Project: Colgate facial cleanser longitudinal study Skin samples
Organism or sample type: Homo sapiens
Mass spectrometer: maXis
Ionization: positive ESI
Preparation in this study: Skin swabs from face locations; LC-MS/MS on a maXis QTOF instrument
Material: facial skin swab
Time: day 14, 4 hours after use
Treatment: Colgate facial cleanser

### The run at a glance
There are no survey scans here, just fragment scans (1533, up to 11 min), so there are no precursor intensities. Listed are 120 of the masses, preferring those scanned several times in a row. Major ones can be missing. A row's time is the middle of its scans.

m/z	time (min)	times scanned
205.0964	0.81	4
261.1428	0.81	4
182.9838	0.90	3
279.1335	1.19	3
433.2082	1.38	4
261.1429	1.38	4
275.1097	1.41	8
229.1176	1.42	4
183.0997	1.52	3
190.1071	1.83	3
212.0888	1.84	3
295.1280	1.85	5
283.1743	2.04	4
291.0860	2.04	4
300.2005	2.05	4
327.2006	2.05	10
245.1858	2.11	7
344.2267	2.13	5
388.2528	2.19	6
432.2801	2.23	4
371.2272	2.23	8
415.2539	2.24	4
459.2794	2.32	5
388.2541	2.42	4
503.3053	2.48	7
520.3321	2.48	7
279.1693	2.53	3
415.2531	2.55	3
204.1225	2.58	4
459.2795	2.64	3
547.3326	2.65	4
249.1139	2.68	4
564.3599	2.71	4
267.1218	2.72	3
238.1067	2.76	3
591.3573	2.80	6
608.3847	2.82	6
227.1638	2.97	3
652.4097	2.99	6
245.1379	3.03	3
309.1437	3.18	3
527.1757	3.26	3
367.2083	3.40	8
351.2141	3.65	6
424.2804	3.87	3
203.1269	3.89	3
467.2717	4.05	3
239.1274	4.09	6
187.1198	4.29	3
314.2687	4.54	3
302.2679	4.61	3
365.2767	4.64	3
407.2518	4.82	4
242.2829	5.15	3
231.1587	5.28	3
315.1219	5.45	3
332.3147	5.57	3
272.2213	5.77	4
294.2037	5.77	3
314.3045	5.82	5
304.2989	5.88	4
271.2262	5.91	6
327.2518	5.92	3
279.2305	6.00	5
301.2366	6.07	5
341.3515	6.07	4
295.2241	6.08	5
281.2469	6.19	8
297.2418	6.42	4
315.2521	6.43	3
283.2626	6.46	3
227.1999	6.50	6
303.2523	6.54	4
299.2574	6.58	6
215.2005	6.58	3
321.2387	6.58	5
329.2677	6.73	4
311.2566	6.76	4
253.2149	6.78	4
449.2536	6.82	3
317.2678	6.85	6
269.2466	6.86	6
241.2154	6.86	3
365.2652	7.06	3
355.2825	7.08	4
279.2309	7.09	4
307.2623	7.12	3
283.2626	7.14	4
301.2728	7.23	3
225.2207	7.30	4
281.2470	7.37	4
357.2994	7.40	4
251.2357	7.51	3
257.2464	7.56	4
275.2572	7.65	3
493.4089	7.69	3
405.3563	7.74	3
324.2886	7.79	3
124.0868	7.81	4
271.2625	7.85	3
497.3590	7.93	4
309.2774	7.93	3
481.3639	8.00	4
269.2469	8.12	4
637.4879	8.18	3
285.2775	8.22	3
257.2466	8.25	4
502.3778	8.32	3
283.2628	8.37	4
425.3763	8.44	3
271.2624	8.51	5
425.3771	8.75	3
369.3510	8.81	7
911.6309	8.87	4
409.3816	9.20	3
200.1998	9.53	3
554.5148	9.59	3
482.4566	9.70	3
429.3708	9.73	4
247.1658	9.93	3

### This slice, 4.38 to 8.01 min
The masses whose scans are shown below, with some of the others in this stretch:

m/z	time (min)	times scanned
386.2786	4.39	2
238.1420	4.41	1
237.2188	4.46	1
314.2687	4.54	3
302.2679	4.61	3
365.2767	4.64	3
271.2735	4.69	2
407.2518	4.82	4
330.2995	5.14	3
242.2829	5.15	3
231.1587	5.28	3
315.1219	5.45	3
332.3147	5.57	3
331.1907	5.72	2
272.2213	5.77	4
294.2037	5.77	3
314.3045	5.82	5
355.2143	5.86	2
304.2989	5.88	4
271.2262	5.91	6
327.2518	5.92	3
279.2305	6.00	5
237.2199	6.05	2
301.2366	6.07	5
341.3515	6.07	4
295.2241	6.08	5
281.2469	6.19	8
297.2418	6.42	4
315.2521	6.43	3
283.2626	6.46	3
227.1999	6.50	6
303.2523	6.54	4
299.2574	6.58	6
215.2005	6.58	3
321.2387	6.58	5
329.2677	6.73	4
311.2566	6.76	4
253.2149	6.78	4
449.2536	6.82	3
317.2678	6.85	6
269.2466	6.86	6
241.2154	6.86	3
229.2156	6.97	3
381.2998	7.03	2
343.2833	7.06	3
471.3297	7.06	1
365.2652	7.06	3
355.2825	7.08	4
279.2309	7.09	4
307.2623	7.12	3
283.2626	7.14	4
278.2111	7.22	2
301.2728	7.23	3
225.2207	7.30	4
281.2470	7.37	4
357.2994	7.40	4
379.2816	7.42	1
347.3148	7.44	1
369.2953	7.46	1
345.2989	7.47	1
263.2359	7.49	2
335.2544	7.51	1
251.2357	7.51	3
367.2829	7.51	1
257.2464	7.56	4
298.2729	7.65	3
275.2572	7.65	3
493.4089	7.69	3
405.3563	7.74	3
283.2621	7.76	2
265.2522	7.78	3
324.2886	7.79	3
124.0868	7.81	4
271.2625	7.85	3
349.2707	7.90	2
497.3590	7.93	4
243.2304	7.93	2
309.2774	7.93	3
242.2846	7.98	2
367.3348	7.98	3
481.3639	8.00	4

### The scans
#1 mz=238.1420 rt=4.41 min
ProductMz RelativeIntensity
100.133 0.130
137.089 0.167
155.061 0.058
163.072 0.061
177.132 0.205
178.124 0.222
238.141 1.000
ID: The ion is C13H20NO3+. This scan alone may not settle the call.

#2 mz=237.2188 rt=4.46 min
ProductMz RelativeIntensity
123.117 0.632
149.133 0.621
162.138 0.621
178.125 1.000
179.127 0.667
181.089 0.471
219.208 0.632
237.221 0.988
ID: The ion is C16H29O+. This scan alone may not settle the call.

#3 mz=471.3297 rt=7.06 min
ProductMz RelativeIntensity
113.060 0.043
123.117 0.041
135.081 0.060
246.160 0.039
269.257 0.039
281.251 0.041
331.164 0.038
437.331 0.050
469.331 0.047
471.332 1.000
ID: Low-mass fragments fit 135.081 C9H11O+, 123.117 C9H15+.

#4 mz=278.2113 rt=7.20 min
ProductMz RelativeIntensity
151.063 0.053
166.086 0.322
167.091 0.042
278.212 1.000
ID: C17H27NO2, seen as [M+H]+; assigned to 2-Ethylhexyl 4-(dimethylamino)benzoate, CCCCC(CC)COC(=O)c1ccc(N(C)C)cc1. Estimated probability 0.96.
Assigned peaks:
m/z 166.086 C9H12NO2+ (*OC(=O)c1ccc(N(C)C)cc1)
m/z 278.212 C17H28NO2+ precursor
Possible structures for C17H27NO2 [M+H]+ (probability):
2-Ethylhexyl 4-(dimethylamino)benzoate, CCCCC(CC)COC(=O)c1ccc(N(C)C)cc1 (96%)
other (4%)

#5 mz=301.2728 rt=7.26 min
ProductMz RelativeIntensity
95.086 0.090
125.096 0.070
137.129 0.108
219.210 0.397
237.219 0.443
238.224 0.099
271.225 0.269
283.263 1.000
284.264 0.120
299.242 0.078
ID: Ion C18H37O3+, likely [M+H]+ of C18H36O3; structure open. Estimated probability 0.95.
Assigned peaks:
m/z 95.086 C7H11+
m/z 125.096 C8H13O+
m/z 219.210 C16H27+
m/z 237.219 C16H29O+
m/z 271.225 C16H31O3+ (C2H6 lost)
m/z 283.263 C18H35O2+ (H2O lost)
Possible structures for C18H36O3 [M+H]+ (probability):
ethyl 16-hydroxyhexadecanoate, CCOC(=O)CCCCCCCCCCCCCCCO (6%)
ethyl 3-hydroxyhexadecanoate, CCCCCCCCCCCCCC(O)CC(=O)OCC (5%)
other (89%)

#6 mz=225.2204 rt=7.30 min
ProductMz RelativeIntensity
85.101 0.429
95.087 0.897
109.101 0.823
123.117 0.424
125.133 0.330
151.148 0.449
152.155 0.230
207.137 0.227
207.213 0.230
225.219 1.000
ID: The ion is C15H29O+. Estimated probability 1.00.
Assigned peaks:
m/z 85.101 C6H13+ (C9H16O lost)
m/z 95.087 C7H11+ (C8H18O lost)
m/z 109.101 C8H13+ (C7H16O lost)
m/z 123.117 C9H15+ (C6H14O lost)
m/z 125.133 C9H17+ (C6H12O lost)
m/z 151.148 C11H19+ (C4H10O lost)
m/z 225.219 C15H29O+ precursor

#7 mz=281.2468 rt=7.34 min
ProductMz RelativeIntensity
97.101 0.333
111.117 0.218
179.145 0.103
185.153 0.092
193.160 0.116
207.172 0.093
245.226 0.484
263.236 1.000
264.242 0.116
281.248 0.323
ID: The ion is C18H33O2+. Estimated probability 1.00. Likely class: Fatty Acyls.
Assigned peaks:
m/z 97.101 C7H13+ (C11H20O2 lost)
m/z 111.117 C8H15+ (C10H18O2 lost)
m/z 185.153 C11H21O2+ (C7H12 lost)
m/z 193.160 C13H21O+ (C5H12O lost)
m/z 207.172 C14H23O+ (C4H10O lost)
m/z 245.226 C18H29+ (2 H2O lost)
m/z 263.236 C18H31O+ (H2O lost)
m/z 281.248 C18H33O2+ precursor

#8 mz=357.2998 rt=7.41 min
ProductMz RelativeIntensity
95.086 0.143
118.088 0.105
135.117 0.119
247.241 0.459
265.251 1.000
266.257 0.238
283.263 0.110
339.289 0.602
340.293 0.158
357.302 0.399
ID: Ion C21H41O4+, likely [M+H]+ of C21H40O4; structure open. Estimated probability 0.97. Likely class: Glycerolipids.
Assigned peaks:
m/z 95.086 C7H11+
m/z 135.117 C10H15+
m/z 247.241 C18H31+
m/z 265.251 C18H33O+ (C3H8O3 lost)
m/z 283.263 C18H35O2+ (C3H6O2 lost)
m/z 339.289 C21H39O3+ (H2O lost)
m/z 357.302 C21H41O4+ precursor

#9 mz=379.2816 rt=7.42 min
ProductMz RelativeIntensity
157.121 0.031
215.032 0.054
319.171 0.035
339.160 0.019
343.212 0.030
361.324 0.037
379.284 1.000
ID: Elutes with scan 8, and together they fit one molecule, C21H40O4, as [M+H]+ there and [M+Na]+ here. The ion is then C21H40NaO4+.

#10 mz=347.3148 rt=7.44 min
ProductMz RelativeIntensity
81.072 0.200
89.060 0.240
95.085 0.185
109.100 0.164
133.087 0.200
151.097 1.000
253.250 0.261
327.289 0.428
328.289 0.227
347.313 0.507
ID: Ion C20H43O4+, likely [M+H]+ of C20H42O4; structure open. Estimated probability 0.85.
Assigned peaks:
m/z 95.085 C7H11+
m/z 109.100 C8H13+
m/z 151.097 C6H15O4+ (C14H28 lost)
m/z 347.313 C20H43O4+ precursor

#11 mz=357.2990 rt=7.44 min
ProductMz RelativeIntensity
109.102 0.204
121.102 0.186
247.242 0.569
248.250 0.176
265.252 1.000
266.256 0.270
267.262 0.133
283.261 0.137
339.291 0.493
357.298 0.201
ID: C21H40O4, [M+H]+: MG 18:1 or an isomer (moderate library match).
Assigned peaks:
m/z 109.102 C8H13+
m/z 121.102 C9H13+
m/z 247.242 C18H31+
m/z 265.252 C18H33O+ (C3H8O3 lost)
m/z 283.261 C18H35O2+ (C3H6O2 lost)
m/z 339.291 C21H39O3+ (H2O lost)
m/z 357.298 C21H41O4+ precursor

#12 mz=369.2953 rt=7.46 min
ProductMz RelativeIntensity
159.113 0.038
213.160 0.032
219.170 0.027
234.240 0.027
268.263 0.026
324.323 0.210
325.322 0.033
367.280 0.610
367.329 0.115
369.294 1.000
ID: Comes out with scan 10, and together they fit one molecule, C20H42O4, as [M+H]+ there and [M+Na]+ here. So this ion is probably C20H42NaO4+.

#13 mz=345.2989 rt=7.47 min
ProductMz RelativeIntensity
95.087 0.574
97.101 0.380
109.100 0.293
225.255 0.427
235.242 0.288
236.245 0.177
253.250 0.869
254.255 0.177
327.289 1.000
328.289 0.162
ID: Tentatively the lipid MG 17:0 (C20H40O4, [M+H]+). Estimated probability 0.58.
Assigned peaks:
m/z 95.087 C7H11+
m/z 97.101 C7H13+
m/z 109.100 C8H13+
m/z 235.242 C17H31+
m/z 253.250 C17H33O+ (C3H8O3 lost)
m/z 327.289 C20H39O3+ (H2O lost)

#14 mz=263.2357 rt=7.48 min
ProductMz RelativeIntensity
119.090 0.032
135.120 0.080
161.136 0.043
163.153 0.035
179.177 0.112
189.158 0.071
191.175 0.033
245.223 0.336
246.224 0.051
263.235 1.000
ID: The ion is C18H31O+.

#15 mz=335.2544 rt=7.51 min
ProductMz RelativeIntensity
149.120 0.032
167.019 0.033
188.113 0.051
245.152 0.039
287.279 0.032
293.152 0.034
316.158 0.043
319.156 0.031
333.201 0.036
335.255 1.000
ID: Ion formula probably C21H35O3+. This scan alone may not settle the call.

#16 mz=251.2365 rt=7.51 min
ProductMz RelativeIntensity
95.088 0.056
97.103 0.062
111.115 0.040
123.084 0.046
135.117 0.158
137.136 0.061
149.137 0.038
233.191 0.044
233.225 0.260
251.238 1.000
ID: The ion is C17H31O+. Estimated probability 0.99.
Assigned peaks:
m/z 135.117 C10H15+ (C7H16O lost)
m/z 233.225 C17H29+ (H2O lost)
m/z 251.238 C17H31O+ precursor

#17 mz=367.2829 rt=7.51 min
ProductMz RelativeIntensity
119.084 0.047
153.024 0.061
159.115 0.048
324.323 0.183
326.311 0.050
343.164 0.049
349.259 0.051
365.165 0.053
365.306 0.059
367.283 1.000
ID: Comes out with scan 13, and together they fit one molecule, C20H40O4, as [M+H]+ there and [M+Na]+ here. That would make the ion C20H40NaO4+.

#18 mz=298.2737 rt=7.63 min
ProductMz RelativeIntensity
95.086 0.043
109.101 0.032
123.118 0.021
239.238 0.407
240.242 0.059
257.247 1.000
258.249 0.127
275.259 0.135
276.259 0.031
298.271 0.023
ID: The ion is C18H36NO2+. Estimated probability 0.95.
Assigned peaks:
m/z 95.086 C7H11+
m/z 239.238 C16H31O+ (C2H5NO lost)
m/z 257.247 C16H33O2+ (C2H3N lost)
m/z 298.271 C18H36NO2+ precursor

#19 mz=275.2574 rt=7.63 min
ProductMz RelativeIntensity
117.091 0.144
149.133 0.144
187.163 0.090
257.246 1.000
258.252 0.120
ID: Ion formula probably C16H35O3+. Estimated probability 0.61.
Assigned peaks:
m/z 117.091 C6H13O2+ (C10H22O lost)
m/z 149.133 C11H17+
m/z 257.246 C16H33O2+ (H2O lost)

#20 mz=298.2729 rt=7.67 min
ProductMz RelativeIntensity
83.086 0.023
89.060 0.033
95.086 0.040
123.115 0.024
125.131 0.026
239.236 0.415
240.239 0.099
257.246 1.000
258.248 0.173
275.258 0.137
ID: The ion is C18H36NO2+. Estimated probability 0.95.
Assigned peaks:
m/z 95.086 C7H11+
m/z 239.236 C16H31O+ (C2H5NO lost)
m/z 257.246 C16H33O2+ (C2H3N lost)

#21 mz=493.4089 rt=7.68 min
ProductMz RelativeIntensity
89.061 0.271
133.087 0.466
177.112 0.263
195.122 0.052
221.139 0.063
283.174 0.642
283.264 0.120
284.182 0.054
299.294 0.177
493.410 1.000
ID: Ion C27H57O7+, likely [M+H]+ of C27H56O7; structure open. Estimated probability 0.98.
Assigned peaks:
m/z 195.122 C8H19O5+
m/z 283.174 C12H27O7+
m/z 299.294 C19H39O2+ (C8H18O5 lost)
m/z 493.410 C27H57O7+ precursor
Possible structures for C27H56O7 [M+H]+ (probability):
CCCCCCCCCCCCCCCOCCOCCOCCOCCOCCOCCO (45%)
CC(C)CCCC(C)CCCC(C)CCOCCOCCOCCOCCOCCOCCO (4%)
other (51%)

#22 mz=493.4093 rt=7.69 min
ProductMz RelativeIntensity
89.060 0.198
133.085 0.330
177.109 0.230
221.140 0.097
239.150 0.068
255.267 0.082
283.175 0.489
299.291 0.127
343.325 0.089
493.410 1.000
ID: Ion C27H57O7+, likely [M+H]+ of C27H56O7; structure open. Estimated probability 0.97. Likely class: Organooxygen compounds.
Assigned peaks:
m/z 239.150 C10H23O6+
m/z 255.267 C17H35O+
m/z 283.175 C12H27O7+
m/z 493.410 C27H57O7+ precursor
Possible structures for C27H56O7 [M+H]+ (probability):
CCCCCCCCCCCCCCCOCCOCCOCCOCCOCCOCCO (45%)
CC(C)CCCC(C)CCCC(C)CCOCCOCCOCCOCCOCCOCCO (4%)
other (51%)

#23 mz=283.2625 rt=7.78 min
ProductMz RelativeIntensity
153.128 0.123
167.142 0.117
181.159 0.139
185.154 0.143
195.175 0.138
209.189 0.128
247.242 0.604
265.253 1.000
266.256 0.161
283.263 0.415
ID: The ion is C18H35O2+. Estimated probability 1.00.
Assigned peaks:
m/z 153.128 C10H17O+ (C8H18O lost)
m/z 167.142 C11H19O+ (C7H16O lost)
m/z 181.159 C12H21O+ (C6H14O lost)
m/z 185.154 C11H21O2+ (C7H14 lost)
m/z 195.175 C13H23O+ (C5H12O lost)
m/z 209.189 C14H25O+ (C4H10O lost)
m/z 247.242 C18H31+ (2 H2O lost)
m/z 265.253 C18H33O+ (H2O lost)
m/z 283.263 C18H35O2+ precursor

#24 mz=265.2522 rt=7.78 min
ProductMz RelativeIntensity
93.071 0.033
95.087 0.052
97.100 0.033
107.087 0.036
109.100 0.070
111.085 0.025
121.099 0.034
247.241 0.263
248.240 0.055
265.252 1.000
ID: The ion is C18H33O+. Estimated probability 1.00.
Assigned peaks:
m/z 97.100 C7H13+ (C11H20O lost)
m/z 109.100 C8H13+ (C10H20O lost)
m/z 247.241 C18H31+ (H2O lost)
m/z 265.252 C18H33O+ precursor

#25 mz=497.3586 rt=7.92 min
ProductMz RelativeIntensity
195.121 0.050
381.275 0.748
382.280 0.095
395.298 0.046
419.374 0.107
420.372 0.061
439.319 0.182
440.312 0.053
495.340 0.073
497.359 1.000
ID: Ion formula probably C30H50NaO4+. Estimated probability 0.58.
Assigned peaks:
m/z 381.275 C24H38NaO2+ (C6H12O2 lost)
m/z 497.359 C30H50NaO4+ precursor

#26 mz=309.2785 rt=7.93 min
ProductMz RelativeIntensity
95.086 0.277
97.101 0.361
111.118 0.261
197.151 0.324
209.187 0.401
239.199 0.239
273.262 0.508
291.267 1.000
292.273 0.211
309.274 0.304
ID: Tentatively the lipid FA 20:2 (C20H36O2, [M+H]+).

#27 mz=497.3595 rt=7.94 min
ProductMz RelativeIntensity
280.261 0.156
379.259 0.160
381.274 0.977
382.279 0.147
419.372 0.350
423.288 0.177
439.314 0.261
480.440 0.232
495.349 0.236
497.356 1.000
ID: Ion formula probably C30H50NaO4+. Estimated probability 0.60.
Assigned peaks:
m/z 379.259 C24H36NaO2+ (C6H14O2 lost)
m/z 381.274 C24H38NaO2+ (C6H12O2 lost)
m/z 423.288 C26H40NaO3+ (C4H10O lost)
m/z 439.314 C27H44NaO3+ (C3H6O lost)

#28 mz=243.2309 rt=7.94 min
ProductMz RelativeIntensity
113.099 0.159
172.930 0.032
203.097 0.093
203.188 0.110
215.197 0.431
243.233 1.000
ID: Ion formula probably C15H31O2+.

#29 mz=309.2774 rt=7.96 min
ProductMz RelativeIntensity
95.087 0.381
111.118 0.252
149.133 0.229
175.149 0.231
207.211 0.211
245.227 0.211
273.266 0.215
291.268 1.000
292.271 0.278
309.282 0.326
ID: The ion is C20H37O2+.

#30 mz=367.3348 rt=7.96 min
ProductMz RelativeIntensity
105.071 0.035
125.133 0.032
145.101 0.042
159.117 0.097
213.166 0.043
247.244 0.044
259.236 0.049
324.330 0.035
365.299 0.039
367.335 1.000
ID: Ion formula probably C27H43+. This scan alone may not settle the call.

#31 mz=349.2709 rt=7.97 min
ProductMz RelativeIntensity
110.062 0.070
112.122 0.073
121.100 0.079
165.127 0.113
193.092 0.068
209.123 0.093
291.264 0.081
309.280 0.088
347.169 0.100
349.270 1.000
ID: Ion formula probably C22H37O3+. This scan alone may not settle the call.

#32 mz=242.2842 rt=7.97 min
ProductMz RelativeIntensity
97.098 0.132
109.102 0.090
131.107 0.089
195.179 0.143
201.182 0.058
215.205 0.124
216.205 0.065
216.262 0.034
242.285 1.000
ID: Ion formula probably C16H36N+.

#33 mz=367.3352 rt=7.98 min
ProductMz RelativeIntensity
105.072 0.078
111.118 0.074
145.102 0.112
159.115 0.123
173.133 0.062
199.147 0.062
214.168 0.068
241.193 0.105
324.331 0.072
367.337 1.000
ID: The ion is C27H43+. Estimated probability 0.92.
Assigned peaks:
m/z 111.118 C8H15+
m/z 145.102 C11H13+
m/z 159.115 C12H15+
m/z 173.133 C13H17+ (C14H26 lost)
m/z 199.147 C15H19+ (C12H24 lost)
m/z 241.193 C18H25+ (C9H18 lost)
m/z 367.337 C27H43+ precursor

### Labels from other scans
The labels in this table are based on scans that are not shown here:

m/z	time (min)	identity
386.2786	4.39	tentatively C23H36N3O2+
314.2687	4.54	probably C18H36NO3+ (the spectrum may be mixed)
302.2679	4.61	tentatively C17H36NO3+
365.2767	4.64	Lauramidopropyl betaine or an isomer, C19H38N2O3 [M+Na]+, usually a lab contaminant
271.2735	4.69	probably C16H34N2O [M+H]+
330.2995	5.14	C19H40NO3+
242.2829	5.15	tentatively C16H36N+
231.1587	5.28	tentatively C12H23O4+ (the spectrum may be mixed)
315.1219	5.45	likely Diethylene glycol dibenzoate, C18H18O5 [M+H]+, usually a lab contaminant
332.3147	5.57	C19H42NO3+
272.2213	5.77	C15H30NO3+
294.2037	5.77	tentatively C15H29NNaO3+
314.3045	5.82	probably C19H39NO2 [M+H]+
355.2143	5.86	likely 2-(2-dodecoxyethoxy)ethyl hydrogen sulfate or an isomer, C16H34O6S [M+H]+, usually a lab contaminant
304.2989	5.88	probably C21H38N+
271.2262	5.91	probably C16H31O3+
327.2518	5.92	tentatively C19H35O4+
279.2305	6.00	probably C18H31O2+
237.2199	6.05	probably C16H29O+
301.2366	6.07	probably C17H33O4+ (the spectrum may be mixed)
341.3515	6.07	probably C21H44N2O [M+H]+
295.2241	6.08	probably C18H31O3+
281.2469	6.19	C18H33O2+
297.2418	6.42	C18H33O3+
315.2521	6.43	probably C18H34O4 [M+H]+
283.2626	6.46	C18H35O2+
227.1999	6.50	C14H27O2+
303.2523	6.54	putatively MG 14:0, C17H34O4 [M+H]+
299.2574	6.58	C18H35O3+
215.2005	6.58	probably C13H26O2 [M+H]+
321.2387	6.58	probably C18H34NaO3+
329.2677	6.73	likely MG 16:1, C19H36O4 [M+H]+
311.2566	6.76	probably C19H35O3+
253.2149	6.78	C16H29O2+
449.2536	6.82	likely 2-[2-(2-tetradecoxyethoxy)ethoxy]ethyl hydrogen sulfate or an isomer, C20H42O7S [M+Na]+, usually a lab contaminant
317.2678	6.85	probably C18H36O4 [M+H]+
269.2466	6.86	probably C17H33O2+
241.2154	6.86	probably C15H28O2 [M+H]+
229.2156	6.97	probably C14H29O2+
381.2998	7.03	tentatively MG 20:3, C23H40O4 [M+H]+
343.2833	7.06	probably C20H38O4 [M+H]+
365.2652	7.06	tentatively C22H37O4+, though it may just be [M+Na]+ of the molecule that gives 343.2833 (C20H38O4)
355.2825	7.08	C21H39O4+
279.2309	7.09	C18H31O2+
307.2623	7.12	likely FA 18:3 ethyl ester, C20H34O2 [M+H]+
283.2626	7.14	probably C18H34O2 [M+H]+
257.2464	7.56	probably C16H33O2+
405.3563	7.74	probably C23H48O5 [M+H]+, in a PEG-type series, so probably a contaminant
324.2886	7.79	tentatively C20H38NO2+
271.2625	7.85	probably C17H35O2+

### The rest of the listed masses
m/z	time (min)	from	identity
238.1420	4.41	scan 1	probably C13H20NO3+
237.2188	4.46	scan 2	probably C16H29O+
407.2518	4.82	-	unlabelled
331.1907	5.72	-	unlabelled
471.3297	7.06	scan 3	unlabelled
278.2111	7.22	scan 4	2-Ethylhexyl 4-(dimethylamino)benzoate, C17H27NO2 [M+H]+
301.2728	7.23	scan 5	probably C18H36O3 [M+H]+
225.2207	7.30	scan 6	C15H29O+
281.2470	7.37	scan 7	C18H33O2+
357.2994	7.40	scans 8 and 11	tentatively MG 18:1 or an isomer, C21H40O4 [M+H]+
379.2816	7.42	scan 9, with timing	probably [M+Na]+ of the molecule that gives 357.2994 (tentatively MG 18:1 or an isomer)
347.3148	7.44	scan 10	probably C20H42O4 [M+H]+, in a PEG-type series, so probably a contaminant
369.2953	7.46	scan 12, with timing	probably [M+Na]+ of the molecule that gives 347.3148 (C20H42O4), in a PEG-type series, so probably a contaminant
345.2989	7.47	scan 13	tentatively MG 17:0, C20H40O4 [M+H]+
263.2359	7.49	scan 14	probably C18H31O+
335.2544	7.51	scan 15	tentatively C21H35O3+
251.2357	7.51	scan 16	C17H31O+
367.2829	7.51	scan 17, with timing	probably [M+Na]+ of the molecule that gives 345.2989 (tentatively MG 17:0)
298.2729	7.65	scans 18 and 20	C18H36NO2+
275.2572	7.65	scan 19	tentatively C16H35O3+
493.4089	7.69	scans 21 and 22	probably C27H56O7 [M+H]+, in a PEG-type series, so probably a contaminant
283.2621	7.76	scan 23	C18H35O2+
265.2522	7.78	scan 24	C18H33O+
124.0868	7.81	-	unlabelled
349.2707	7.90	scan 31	tentatively C22H37O3+
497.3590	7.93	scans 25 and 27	tentatively C30H50NaO4+
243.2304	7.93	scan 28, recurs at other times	tentatively C15H31O2+ (perhaps background, or a peak's tail)
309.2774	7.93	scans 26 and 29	tentatively FA 20:2, C20H36O2 [M+H]+
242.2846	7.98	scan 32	tentatively C16H36N+
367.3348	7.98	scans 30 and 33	tentatively C27H43+
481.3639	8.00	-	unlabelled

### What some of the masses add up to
- At 7.40 min, 2 masses probably come from one molecule, tentatively MG 18:1 or an isomer (C21H40O4): 357.2994 [M+H]+ and 379.2816 [M+Na]+.
- At 7.44 min, 2 masses probably come from one molecule, C20H42O4, in a PEG-type series, so probably a contaminant: 347.3148 [M+H]+ and 369.2953 [M+Na]+.
- At 7.47 min, 2 masses probably come from one molecule, tentatively MG 17:0 (C20H40O4): 345.2989 [M+H]+ and 367.2829 [M+Na]+.